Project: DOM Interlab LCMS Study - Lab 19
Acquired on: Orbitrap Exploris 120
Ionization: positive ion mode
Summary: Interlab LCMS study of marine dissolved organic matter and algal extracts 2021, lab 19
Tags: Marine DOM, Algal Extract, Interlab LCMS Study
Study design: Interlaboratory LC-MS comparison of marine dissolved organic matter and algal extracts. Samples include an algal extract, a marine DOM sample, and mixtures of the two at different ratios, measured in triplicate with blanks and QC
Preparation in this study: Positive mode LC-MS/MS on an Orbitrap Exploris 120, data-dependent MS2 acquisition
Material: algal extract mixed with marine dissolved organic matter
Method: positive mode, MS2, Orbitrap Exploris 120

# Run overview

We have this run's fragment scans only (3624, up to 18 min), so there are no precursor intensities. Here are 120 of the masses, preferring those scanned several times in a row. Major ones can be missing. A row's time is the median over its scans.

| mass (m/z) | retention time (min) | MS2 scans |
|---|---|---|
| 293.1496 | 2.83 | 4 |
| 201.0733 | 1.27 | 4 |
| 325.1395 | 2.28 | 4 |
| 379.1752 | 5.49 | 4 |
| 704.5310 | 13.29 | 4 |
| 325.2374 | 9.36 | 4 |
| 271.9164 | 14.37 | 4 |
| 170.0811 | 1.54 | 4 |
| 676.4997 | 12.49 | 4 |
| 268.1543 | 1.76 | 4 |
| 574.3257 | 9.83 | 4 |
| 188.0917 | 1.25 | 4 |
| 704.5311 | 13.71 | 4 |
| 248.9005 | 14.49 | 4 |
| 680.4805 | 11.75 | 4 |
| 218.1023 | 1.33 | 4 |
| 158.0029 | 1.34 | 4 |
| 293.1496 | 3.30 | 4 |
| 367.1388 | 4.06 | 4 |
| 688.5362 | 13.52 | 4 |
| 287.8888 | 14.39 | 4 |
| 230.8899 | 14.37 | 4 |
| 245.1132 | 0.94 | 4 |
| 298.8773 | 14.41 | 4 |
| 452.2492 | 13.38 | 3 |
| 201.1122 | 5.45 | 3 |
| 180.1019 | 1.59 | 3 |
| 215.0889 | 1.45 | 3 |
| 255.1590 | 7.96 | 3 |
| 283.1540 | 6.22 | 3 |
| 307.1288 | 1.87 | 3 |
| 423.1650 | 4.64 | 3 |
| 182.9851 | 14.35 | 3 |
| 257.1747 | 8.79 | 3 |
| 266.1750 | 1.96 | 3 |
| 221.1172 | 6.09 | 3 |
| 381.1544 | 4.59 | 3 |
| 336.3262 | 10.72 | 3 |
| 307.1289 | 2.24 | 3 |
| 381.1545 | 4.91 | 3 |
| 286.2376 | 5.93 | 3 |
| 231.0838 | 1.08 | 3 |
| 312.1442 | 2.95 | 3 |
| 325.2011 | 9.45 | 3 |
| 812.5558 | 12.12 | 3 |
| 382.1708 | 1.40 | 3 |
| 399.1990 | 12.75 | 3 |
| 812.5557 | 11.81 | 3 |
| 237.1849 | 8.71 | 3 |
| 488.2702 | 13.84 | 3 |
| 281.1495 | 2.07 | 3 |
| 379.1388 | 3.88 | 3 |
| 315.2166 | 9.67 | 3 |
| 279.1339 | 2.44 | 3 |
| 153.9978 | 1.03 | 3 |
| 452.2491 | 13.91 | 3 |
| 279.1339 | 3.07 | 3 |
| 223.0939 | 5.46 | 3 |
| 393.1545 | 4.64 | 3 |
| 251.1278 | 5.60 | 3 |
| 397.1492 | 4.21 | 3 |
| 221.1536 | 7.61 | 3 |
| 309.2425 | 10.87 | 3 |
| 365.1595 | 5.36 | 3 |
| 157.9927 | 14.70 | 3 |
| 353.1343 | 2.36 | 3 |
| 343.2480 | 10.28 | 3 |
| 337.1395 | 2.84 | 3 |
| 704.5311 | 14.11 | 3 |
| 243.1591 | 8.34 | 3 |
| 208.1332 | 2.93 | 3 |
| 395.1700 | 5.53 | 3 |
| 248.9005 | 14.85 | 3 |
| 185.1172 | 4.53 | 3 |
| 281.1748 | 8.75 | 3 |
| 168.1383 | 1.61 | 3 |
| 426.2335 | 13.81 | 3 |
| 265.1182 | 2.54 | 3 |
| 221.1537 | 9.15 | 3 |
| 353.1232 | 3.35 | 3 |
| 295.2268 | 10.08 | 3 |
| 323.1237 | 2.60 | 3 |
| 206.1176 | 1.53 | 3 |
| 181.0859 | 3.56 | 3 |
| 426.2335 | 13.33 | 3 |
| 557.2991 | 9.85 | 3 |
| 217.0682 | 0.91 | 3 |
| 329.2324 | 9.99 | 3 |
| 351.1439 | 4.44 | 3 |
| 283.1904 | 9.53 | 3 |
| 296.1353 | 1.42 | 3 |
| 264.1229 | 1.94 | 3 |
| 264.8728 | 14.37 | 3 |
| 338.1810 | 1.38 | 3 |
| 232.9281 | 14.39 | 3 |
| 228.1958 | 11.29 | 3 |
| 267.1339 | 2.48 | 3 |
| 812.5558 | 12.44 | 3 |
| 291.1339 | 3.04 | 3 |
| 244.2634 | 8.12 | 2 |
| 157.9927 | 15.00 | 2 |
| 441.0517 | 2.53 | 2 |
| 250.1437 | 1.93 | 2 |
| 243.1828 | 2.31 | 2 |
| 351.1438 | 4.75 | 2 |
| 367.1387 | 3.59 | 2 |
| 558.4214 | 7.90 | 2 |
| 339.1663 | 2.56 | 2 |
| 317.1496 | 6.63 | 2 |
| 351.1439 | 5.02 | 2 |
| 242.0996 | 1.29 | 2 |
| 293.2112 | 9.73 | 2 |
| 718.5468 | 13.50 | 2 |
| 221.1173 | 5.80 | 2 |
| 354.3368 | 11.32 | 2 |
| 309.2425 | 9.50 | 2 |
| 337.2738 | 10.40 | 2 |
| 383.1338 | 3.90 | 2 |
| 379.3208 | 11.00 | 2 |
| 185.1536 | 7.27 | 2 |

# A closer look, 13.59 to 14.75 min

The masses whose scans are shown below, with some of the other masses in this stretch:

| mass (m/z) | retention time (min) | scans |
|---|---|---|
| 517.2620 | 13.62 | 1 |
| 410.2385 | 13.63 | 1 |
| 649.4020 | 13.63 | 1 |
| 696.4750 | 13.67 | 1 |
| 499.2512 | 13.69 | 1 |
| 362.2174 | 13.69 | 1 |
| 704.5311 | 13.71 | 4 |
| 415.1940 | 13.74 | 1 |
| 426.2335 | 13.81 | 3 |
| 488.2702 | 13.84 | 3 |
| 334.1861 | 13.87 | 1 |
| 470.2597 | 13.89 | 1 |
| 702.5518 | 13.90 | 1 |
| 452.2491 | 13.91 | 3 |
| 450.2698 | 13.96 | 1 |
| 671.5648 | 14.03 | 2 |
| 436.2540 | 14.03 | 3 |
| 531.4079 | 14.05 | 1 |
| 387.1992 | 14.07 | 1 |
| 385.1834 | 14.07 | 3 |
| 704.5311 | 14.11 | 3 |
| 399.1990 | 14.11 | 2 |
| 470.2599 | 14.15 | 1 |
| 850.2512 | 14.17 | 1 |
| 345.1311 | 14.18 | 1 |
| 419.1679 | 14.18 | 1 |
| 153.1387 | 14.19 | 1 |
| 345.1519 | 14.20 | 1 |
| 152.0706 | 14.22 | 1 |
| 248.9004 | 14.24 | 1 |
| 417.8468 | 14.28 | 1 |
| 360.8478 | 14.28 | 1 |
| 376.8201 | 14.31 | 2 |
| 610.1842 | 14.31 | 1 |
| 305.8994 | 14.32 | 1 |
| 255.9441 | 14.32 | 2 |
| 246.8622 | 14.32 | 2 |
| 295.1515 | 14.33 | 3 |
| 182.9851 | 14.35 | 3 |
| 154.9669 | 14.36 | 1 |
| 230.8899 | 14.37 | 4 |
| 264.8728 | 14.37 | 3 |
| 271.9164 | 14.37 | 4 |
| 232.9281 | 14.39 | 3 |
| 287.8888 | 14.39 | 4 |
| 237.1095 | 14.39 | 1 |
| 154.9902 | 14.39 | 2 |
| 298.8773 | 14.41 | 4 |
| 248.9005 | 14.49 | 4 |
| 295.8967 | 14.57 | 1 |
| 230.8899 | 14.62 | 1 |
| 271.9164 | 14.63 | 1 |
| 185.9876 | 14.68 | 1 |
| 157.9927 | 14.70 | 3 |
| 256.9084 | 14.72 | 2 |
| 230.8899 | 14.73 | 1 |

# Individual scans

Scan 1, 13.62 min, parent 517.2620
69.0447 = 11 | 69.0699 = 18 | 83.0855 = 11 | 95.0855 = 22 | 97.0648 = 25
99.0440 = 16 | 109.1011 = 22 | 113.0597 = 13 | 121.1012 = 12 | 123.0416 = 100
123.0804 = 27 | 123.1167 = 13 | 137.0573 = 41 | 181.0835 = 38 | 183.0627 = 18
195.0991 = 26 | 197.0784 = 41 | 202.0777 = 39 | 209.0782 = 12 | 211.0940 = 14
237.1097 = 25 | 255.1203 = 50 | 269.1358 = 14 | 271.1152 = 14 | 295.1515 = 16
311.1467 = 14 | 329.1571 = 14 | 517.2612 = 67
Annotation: Ion formula probably C23H42NaO11+. This ion alone may not settle the call. Estimated probability 0.72.
Annotated peaks:
517.2612 = C23H42NaO11+ precursor
329.1571 = C14H26NaO7+
311.1467 = C14H24NaO6+
295.1515 = C14H24NaO5+
271.1152 = C11H20NaO6+
269.1358 = C12H22NaO5+
255.1203 = C11H20NaO5+
237.1097 = C11H18NaO4+
211.0940 = C9H16NaO4+
209.0782 = C9H14NaO4+
197.0784 = C8H14NaO4+
195.0991 = C9H16NaO3+
183.0627 = C7H12NaO4+
181.0835 = C8H14NaO3+
137.0573 = C6H10NaO2+
123.0416 = C5H8NaO2+
113.0597 = C6H9O2+
109.1011 = C8H13+
99.0440 = C5H7O2+
97.0648 = C6H9O+
95.0855 = C7H11+
83.0855 = C6H11+
69.0699 = C5H9+

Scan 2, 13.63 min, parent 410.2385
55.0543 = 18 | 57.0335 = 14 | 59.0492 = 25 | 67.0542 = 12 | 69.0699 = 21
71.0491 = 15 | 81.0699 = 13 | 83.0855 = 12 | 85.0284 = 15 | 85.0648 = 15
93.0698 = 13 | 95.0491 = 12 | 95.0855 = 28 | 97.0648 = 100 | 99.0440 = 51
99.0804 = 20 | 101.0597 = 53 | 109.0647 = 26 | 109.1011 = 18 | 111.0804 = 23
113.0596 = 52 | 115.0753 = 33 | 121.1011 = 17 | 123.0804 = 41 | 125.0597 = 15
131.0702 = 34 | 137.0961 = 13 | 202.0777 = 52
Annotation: Ion C18H36NO9+, likely [M+NH4]+ of C18H32O9; structure open. Estimated probability 0.90.
Annotated peaks:
131.0702 = C6H11O3+
125.0597 = C7H9O2+
115.0753 = C6H11O2+
113.0596 = C6H9O2+
111.0804 = C7H11O+
109.1011 = C8H13+
109.0647 = C7H9O+
101.0597 = C5H9O2+
99.0804 = C6H11O+
99.0440 = C5H7O2+
97.0648 = C6H9O+
95.0855 = C7H11+
95.0491 = C6H7O+
93.0698 = C7H9+
85.0648 = C5H9O+
85.0284 = C4H5O2+
83.0855 = C6H11+
81.0699 = C6H9+
71.0491 = C4H7O+
69.0699 = C5H9+
67.0542 = C5H7+
59.0492 = C3H7O+
57.0335 = C3H5O+
55.0543 = C4H7+

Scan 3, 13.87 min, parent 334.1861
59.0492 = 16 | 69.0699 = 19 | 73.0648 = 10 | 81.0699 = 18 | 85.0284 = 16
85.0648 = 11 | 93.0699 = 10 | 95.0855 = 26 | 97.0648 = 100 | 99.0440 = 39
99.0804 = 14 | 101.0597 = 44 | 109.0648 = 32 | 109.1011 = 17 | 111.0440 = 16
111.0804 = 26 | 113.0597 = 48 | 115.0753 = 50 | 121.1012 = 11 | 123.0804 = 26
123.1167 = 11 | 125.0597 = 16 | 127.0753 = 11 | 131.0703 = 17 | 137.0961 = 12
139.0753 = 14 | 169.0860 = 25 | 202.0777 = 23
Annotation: Ion C15H28NO7+, likely [M+NH4]+ of C15H24O7; structure open. Estimated probability 0.89.
Annotated peaks:
169.0860 = C9H13O3+
139.0753 = C8H11O2+
131.0703 = C6H11O3+
127.0753 = C7H11O2+
125.0597 = C7H9O2+
115.0753 = C6H11O2+
113.0597 = C6H9O2+
111.0804 = C7H11O+
111.0440 = C6H7O2+
109.1011 = C8H13+
109.0648 = C7H9O+
101.0597 = C5H9O2+
99.0804 = C6H11O+
99.0440 = C5H7O2+
97.0648 = C6H9O+
95.0855 = C7H11+
93.0699 = C7H9+
85.0648 = C5H9O+
85.0284 = C4H5O2+
81.0699 = C6H9+
73.0648 = C4H9O+
69.0699 = C5H9+
59.0492 = C3H7O+

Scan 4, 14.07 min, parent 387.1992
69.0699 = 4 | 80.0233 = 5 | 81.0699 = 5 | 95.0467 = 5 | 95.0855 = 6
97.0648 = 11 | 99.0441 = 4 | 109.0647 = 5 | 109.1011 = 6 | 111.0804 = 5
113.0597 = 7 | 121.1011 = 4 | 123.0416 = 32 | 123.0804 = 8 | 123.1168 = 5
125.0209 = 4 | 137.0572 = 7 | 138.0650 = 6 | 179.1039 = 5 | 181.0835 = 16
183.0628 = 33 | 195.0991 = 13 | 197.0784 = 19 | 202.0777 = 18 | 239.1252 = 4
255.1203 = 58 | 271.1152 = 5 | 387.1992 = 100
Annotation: Ion C17H32NaO8+, likely [M+Na]+ of C17H32O8; structure open. Estimated probability 0.78.
Annotated peaks:
387.1992 = C17H32NaO8+ precursor
271.1152 = C11H20NaO6+
255.1203 = C11H20NaO5+
239.1252 = C11H20NaO4+
197.0784 = C8H14NaO4+
195.0991 = C9H16NaO3+
183.0628 = C7H12NaO4+
181.0835 = C8H14NaO3+
179.1039 = C9H16NaO2+
137.0572 = C6H10NaO2+
125.0209 = C4H6NaO3+
123.0416 = C5H8NaO2+
113.0597 = C6H9O2+
111.0804 = C7H11O+
109.1011 = C8H13+
109.0647 = C7H9O+
99.0441 = C5H7O2+
97.0648 = C6H9O+
95.0855 = C7H11+
95.0467 = C4H8NaO+
81.0699 = C6H9+
69.0699 = C5H9+

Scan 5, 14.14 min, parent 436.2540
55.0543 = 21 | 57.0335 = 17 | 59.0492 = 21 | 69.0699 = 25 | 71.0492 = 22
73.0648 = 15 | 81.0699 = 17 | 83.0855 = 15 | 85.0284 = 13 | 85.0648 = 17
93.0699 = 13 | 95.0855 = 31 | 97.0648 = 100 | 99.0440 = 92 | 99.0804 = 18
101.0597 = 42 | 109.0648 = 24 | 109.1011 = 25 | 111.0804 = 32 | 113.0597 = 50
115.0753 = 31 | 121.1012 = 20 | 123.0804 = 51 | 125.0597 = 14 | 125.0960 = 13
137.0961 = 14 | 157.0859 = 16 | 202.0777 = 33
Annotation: Ion C20H38NO9+, likely [M+NH4]+ of C20H34O9; structure open. Estimated probability 0.85.
Annotated peaks:
157.0859 = C8H13O3+
125.0960 = C8H13O+
125.0597 = C7H9O2+
115.0753 = C6H11O2+
113.0597 = C6H9O2+
111.0804 = C7H11O+
109.1011 = C8H13+
109.0648 = C7H9O+
101.0597 = C5H9O2+
99.0804 = C6H11O+
99.0440 = C5H7O2+
97.0648 = C6H9O+
95.0855 = C7H11+
93.0699 = C7H9+
85.0648 = C5H9O+
85.0284 = C4H5O2+
83.0855 = C6H11+
81.0699 = C6H9+
73.0648 = C4H9O+
71.0492 = C4H7O+
69.0699 = C5H9+
59.0492 = C3H7O+
57.0335 = C3H5O+
55.0543 = C4H7+

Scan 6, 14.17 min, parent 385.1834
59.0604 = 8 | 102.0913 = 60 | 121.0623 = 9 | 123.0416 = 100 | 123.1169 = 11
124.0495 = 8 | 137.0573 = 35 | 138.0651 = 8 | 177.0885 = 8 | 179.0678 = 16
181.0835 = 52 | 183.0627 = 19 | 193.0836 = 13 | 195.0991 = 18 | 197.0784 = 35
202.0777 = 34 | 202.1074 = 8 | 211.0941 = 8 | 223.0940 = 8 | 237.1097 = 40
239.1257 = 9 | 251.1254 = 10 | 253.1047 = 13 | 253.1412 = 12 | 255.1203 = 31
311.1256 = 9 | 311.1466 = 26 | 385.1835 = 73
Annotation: Ion C17H30NaO8+, likely [M+Na]+ of C17H30O8; structure open. A better scan would help confirm this. Estimated probability 0.73.
Annotated peaks:
385.1835 = C17H30NaO8+ precursor
311.1466 = C14H24NaO6+ loss of C3H6O2
255.1203 = C11H20NaO5+
253.1412 = C12H22NaO4+
253.1047 = C11H18NaO5+
251.1254 = C12H20NaO4+
239.1257 = C11H20NaO4+
237.1097 = C11H18NaO4+
223.0940 = C10H16NaO4+
211.0941 = C9H16NaO4+
197.0784 = C8H14NaO4+
195.0991 = C9H16NaO3+
193.0836 = C9H14NaO3+
183.0627 = C7H12NaO4+
181.0835 = C8H14NaO3+
179.0678 = C8H12NaO3+
177.0885 = C9H14NaO2+
137.0573 = C6H10NaO2+
123.0416 = C5H8NaO2+
121.0623 = C6H10NaO+

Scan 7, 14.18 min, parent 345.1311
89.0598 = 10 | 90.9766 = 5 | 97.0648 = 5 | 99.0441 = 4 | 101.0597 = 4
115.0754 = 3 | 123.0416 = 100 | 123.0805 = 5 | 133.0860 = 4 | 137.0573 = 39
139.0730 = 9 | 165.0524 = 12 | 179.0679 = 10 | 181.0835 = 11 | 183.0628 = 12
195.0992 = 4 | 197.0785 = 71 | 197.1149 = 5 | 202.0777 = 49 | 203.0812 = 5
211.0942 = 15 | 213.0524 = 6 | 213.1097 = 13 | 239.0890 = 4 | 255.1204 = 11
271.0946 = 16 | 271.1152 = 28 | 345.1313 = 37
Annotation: By mass alone: 89.0598 C4H9O2+. Candidate ion formulas, none certain: C17H20F3O4+ 0.17; C17H22NaO6+ 0.13. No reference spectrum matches.

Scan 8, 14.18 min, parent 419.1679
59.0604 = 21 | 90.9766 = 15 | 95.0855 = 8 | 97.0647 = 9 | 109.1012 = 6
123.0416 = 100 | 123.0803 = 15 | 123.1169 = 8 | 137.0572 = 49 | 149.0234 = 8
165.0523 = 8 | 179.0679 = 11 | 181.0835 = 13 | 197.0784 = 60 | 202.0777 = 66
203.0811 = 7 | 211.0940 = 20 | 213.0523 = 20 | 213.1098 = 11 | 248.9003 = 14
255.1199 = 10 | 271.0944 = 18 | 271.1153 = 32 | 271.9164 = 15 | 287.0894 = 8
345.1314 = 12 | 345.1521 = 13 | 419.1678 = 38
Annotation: Ion formula probably C20H28NaO8+. Estimated probability 0.63.
Annotated peaks:
419.1678 = C20H28NaO8+ precursor
345.1314 = C17H22NaO6+ loss of C3H6O2
287.0894 = C14H16NaO5+
271.1153 = C11H20NaO6+
271.0944 = C14H16NaO4+
255.1199 = C11H20NaO5+
213.1098 = C9H18NaO4+
213.0523 = C11H10NaO3+
211.0940 = C9H16NaO4+
197.0784 = C8H14NaO4+
181.0835 = C8H14NaO3+
179.0679 = C8H12NaO3+
165.0523 = C7H10NaO3+
149.0234 = C8H5O3+
137.0572 = C6H10NaO2+
123.0416 = C5H8NaO2+
109.1012 = C8H13+
97.0647 = C6H9O+
95.0855 = C7H11+

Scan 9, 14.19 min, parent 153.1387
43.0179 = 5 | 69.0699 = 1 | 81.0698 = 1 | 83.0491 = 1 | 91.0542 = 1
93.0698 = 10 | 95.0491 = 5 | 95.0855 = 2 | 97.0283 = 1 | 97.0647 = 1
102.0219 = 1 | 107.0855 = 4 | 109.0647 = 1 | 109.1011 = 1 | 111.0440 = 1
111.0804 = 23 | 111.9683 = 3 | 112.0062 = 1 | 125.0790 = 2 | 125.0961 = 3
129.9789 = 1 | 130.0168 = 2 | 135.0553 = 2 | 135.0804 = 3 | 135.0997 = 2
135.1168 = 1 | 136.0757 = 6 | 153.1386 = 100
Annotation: Ion formula probably C9H17N2+. This spectrum alone may not be enough to confirm it.

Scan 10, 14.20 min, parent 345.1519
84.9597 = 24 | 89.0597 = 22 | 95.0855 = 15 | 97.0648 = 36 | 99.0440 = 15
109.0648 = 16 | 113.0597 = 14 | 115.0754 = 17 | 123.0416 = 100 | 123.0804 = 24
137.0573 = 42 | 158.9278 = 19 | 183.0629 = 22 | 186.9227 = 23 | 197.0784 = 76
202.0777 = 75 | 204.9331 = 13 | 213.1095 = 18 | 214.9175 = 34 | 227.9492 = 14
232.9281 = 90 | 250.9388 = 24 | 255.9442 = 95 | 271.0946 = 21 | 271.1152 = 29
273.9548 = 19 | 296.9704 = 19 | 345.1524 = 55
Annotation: Ion formula probably C14H26NaO8+. This spectrum alone may not be enough to confirm it. Estimated probability 0.62.
Annotated peaks:
345.1524 = C14H26NaO8+ precursor
271.1152 = C11H20NaO6+ loss of C3H6O2
213.1095 = C9H18NaO4+
197.0784 = C8H14NaO4+
183.0629 = C7H12NaO4+
137.0573 = C6H10NaO2+
123.0416 = C5H8NaO2+
115.0754 = C6H11O2+
113.0597 = C6H9O2+
109.0648 = C7H9O+
99.0440 = C5H7O2+
97.0648 = C6H9O+
95.0855 = C7H11+
89.0597 = C4H9O2+

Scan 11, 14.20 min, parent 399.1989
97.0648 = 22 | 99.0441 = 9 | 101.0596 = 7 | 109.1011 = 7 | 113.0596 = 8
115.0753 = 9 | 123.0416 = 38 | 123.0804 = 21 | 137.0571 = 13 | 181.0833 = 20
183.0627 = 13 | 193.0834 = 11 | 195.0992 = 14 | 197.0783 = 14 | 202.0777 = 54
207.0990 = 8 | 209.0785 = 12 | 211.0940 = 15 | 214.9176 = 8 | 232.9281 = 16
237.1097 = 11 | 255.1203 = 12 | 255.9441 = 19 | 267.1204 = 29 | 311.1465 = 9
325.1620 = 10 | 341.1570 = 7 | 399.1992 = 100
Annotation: Ion C18H32NaO8+, likely [M+Na]+ of C18H32O8; structure open. Estimated probability 0.85.
Annotated peaks:
399.1992 = C18H32NaO8+ precursor
341.1570 = C15H26NaO7+ loss of C3H6O
325.1620 = C15H26NaO6+ loss of C3H6O2
311.1465 = C14H24NaO6+ loss of C4H8O2
267.1204 = C12H20NaO5+
255.1203 = C11H20NaO5+
237.1097 = C11H18NaO4+
211.0940 = C9H16NaO4+
209.0785 = C9H14NaO4+
207.0990 = C10H16NaO3+
197.0783 = C8H14NaO4+
195.0992 = C9H16NaO3+
193.0834 = C9H14NaO3+
183.0627 = C7H12NaO4+
181.0833 = C8H14NaO3+
137.0571 = C6H10NaO2+
123.0416 = C5H8NaO2+
115.0753 = C6H11O2+
113.0596 = C6H9O2+
109.1011 = C8H13+
101.0596 = C5H9O2+
99.0441 = C5H7O2+
97.0648 = C6H9O+

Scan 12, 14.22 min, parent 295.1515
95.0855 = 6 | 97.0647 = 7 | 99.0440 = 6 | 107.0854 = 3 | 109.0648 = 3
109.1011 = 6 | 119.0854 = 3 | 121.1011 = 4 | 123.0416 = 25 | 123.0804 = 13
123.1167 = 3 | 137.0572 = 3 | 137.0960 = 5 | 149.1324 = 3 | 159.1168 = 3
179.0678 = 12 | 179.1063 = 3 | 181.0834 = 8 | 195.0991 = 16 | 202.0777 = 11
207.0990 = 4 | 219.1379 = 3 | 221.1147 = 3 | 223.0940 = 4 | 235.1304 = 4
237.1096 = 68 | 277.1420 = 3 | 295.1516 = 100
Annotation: Ion C14H24NaO5+, likely [M+Na]+ of C14H24O5; structure open. Estimated probability 0.75.
Annotated peaks:
295.1516 = C14H24NaO5+ precursor
237.1096 = C11H18NaO4+ loss of C3H6O
235.1304 = C12H20NaO3+ loss of C2H4O2
223.0940 = C10H16NaO4+ loss of C4H8O
221.1147 = C11H18NaO3+ loss of C3H6O2
219.1379 = C14H19O2+
207.0990 = C10H16NaO3+ loss of C4H8O2
195.0991 = C9H16NaO3+
181.0834 = C8H14NaO3+
179.1063 = C11H15O2+
179.0678 = C8H12NaO3+
159.1168 = C12H15+
149.1324 = C11H17+
137.0572 = C6H10NaO2+
123.0416 = C5H8NaO2+
119.0854 = C9H11+
109.1011 = C8H13+
107.0854 = C8H11+
99.0440 = C5H7O2+
97.0647 = C6H9O+
95.0855 = C7H11+

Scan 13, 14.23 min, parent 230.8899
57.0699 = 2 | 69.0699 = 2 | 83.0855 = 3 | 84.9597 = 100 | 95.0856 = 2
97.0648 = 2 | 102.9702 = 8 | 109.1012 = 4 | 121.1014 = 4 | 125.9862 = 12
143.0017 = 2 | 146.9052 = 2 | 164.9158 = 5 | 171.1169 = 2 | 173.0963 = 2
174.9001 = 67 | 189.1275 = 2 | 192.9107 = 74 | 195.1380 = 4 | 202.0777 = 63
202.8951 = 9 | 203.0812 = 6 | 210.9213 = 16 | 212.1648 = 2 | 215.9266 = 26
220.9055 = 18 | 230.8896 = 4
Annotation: Reads as inorganic or metal-containing ion. A better scan would help confirm this. Estimated probability 0.78.

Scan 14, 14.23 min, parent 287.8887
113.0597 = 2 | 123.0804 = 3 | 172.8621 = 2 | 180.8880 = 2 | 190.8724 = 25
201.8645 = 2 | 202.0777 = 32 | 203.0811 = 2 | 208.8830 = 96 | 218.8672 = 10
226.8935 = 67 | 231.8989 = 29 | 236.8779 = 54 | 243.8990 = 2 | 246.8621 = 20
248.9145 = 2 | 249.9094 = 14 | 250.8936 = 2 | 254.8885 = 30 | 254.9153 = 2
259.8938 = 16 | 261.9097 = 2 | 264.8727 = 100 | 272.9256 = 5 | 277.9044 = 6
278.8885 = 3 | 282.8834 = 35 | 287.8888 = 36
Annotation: Reads as inorganic or metal-containing ion. Estimated probability 0.80.

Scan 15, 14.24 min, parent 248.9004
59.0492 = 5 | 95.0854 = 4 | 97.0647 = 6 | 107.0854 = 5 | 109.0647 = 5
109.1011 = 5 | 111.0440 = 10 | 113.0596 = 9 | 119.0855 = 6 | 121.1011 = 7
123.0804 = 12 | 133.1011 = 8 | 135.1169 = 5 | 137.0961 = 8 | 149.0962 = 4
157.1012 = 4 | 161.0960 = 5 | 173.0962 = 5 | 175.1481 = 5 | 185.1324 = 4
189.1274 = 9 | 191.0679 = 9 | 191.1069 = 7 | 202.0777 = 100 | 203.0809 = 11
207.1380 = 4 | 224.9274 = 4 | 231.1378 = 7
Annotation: Formula: undetermined. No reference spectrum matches.

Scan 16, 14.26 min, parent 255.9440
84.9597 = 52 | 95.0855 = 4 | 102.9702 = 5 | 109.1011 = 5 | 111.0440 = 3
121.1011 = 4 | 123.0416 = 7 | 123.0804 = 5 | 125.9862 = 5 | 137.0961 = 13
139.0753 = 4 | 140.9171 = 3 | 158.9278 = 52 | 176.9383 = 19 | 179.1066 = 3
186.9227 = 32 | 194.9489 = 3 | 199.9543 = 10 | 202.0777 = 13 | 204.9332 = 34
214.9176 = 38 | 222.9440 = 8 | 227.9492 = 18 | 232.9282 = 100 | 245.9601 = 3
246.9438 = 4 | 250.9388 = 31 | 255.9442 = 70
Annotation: Reads as inorganic or metal-containing ion. Estimated probability 0.80.

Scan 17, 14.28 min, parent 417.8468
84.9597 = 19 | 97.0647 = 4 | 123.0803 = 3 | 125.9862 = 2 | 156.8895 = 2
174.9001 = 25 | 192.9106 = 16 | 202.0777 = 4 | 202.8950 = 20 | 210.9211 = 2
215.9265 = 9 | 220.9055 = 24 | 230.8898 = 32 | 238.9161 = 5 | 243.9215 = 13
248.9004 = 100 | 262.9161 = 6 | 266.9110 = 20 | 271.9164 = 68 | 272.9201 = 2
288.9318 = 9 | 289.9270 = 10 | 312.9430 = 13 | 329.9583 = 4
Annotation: Reads as inorganic or metal-containing ion. Estimated probability 0.80.

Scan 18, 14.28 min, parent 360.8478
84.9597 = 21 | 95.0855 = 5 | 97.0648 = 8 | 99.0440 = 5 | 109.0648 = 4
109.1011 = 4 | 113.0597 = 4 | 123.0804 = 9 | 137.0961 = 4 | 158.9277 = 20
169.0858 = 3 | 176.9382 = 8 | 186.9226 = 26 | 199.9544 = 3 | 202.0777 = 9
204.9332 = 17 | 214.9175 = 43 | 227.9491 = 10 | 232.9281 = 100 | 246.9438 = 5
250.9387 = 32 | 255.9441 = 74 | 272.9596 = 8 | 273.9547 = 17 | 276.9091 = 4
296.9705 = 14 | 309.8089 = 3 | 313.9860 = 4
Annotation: Reads as inorganic or metal-containing ion. Estimated probability 0.80.

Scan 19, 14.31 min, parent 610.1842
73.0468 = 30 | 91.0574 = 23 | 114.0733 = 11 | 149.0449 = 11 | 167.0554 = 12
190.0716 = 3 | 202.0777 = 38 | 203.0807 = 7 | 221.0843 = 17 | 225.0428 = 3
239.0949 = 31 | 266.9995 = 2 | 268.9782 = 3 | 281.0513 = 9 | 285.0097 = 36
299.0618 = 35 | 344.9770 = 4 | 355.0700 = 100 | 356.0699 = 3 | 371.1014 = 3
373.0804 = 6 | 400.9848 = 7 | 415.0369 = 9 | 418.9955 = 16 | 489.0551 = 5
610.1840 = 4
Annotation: Reads as siloxane background ion. Estimated probability 0.95.

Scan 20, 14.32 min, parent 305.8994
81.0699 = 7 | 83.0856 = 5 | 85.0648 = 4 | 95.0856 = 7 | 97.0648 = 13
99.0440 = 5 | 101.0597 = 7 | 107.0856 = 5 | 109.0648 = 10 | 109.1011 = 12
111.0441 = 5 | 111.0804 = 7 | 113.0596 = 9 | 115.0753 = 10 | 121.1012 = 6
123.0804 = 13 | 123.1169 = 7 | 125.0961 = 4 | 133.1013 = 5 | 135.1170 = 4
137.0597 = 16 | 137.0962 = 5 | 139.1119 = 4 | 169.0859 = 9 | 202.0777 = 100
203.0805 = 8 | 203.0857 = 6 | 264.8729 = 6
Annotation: By mass alone: 101.0597 C5H9O2+, 99.0440 C5H7O2+, 97.0648 C6H9O+, 95.0856 C7H11+, 81.0699 C6H9+. Formula: undetermined. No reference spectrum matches.

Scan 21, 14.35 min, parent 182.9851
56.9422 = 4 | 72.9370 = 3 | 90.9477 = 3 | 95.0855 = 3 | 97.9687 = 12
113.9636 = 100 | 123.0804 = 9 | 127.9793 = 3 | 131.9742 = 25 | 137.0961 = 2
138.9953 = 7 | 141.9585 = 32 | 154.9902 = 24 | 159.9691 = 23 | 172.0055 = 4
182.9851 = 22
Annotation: Reads as inorganic or metal-containing ion. Estimated probability 0.80.

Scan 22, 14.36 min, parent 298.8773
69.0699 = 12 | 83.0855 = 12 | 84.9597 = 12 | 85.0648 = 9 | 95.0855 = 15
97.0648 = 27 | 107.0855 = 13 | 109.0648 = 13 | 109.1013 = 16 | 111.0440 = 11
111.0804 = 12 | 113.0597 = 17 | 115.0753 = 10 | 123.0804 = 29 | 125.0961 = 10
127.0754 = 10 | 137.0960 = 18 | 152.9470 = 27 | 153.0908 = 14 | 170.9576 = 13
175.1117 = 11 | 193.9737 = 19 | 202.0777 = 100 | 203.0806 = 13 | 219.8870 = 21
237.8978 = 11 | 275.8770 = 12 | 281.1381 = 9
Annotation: By mass alone: 97.0648 C6H9O+, 95.0855 C7H11+, 85.0648 C5H9O+, 83.0855 C6H11+, 69.0699 C5H9+. Formula: undetermined. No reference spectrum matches.

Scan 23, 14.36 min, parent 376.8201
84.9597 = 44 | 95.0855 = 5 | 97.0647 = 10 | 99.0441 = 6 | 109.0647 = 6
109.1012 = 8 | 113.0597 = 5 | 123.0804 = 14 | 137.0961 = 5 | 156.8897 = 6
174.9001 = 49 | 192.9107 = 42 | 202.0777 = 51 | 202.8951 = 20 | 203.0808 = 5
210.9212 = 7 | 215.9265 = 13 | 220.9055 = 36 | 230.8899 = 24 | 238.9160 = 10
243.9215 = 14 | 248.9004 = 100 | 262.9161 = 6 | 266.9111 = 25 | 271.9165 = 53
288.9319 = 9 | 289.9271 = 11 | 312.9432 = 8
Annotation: Reads as inorganic or metal-containing ion. Estimated probability 0.80.

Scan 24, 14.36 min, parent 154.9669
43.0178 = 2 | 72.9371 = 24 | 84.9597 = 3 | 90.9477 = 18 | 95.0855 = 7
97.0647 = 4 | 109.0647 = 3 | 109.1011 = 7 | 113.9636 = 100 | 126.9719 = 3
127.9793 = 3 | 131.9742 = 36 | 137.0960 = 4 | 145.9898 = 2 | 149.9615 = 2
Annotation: Reads as inorganic or metal-containing ion. Estimated probability 0.80.

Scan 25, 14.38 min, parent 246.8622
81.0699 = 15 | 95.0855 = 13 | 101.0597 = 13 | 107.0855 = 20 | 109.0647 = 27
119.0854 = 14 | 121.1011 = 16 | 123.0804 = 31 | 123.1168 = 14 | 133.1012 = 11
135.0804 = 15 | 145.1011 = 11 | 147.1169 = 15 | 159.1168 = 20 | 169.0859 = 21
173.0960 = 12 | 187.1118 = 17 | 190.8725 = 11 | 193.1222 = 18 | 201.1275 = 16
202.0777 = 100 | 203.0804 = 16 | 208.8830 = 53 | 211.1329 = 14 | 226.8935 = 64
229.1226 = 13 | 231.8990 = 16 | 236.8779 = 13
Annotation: Formula: undetermined. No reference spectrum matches.

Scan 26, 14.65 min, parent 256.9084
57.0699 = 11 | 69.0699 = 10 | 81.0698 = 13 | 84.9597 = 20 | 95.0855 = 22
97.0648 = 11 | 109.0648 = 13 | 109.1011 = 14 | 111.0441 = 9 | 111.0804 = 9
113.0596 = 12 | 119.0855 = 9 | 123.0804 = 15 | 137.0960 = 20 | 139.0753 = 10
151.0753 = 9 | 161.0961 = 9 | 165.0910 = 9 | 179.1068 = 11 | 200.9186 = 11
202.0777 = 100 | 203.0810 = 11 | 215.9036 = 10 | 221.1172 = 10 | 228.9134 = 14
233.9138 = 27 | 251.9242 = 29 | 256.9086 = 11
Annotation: Mass differences fit CO to 228.9134. Formula: undetermined. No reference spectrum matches.

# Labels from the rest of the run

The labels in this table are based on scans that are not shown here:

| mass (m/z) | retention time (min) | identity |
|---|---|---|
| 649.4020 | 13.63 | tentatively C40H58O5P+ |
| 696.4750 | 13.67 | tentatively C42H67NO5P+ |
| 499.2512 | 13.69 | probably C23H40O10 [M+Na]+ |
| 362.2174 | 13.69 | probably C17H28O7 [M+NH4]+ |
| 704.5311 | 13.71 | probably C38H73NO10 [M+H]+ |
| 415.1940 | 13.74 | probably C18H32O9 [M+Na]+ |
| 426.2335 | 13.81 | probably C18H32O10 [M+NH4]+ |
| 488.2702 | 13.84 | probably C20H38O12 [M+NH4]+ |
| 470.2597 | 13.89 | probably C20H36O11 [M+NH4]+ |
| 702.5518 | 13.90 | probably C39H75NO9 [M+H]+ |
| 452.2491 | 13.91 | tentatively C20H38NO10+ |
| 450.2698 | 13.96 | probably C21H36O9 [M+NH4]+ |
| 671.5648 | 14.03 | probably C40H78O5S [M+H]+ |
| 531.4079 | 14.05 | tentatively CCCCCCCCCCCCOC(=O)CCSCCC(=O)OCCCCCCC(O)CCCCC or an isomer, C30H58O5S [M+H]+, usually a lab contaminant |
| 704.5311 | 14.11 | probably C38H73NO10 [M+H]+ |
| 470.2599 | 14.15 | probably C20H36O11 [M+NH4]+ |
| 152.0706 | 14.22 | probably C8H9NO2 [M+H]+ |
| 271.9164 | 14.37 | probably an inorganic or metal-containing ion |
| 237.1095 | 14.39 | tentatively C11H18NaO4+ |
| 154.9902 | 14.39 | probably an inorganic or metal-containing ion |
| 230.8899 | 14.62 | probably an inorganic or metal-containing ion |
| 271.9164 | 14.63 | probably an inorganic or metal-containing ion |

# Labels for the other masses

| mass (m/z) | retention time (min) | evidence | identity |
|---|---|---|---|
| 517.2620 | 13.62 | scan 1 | tentatively C23H42NaO11+ |
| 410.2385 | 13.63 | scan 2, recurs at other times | probably C18H32O9 [M+NH4]+ (perhaps background, or a peak's tail) |
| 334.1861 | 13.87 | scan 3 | probably C15H24O7 [M+NH4]+ |
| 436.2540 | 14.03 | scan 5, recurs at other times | probably C20H34O9 [M+NH4]+ (perhaps background, or a peak's tail) |
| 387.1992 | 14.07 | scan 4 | probably C17H32O8 [M+Na]+ |
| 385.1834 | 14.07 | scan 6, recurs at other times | probably C17H30O8 [M+Na]+ (perhaps background, or a peak's tail) |
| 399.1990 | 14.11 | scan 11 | probably C18H32O8 [M+Na]+ |
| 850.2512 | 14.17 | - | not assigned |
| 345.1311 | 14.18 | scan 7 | not assigned |
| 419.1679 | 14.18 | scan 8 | tentatively C20H28NaO8+ |
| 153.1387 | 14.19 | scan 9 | tentatively C9H17N2+ |
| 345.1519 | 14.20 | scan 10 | tentatively C14H26NaO8+ |
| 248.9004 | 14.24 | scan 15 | not assigned |
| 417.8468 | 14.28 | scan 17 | probably an inorganic or metal-containing ion |
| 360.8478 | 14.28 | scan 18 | probably an inorganic or metal-containing ion |
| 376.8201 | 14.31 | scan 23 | probably an inorganic or metal-containing ion |
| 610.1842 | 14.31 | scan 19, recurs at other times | probably a siloxane background ion (perhaps background, or a peak's tail) |
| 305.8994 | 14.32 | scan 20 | not assigned |
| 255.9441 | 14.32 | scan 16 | probably an inorganic or metal-containing ion |
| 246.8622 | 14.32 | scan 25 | not assigned |
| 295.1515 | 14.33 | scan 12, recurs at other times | probably C14H24O5 [M+Na]+ (perhaps background, or a peak's tail) |
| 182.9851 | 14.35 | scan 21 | probably an inorganic or metal-containing ion |
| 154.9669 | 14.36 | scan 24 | probably an inorganic or metal-containing ion |
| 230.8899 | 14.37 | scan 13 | probably an inorganic or metal-containing ion |
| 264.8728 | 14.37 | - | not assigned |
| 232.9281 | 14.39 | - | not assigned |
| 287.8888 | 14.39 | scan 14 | probably an inorganic or metal-containing ion |
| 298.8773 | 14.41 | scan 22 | not assigned |
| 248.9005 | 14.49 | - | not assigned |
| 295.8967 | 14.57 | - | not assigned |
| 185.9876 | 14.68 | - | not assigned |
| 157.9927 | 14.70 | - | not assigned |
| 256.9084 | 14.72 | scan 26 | not assigned |
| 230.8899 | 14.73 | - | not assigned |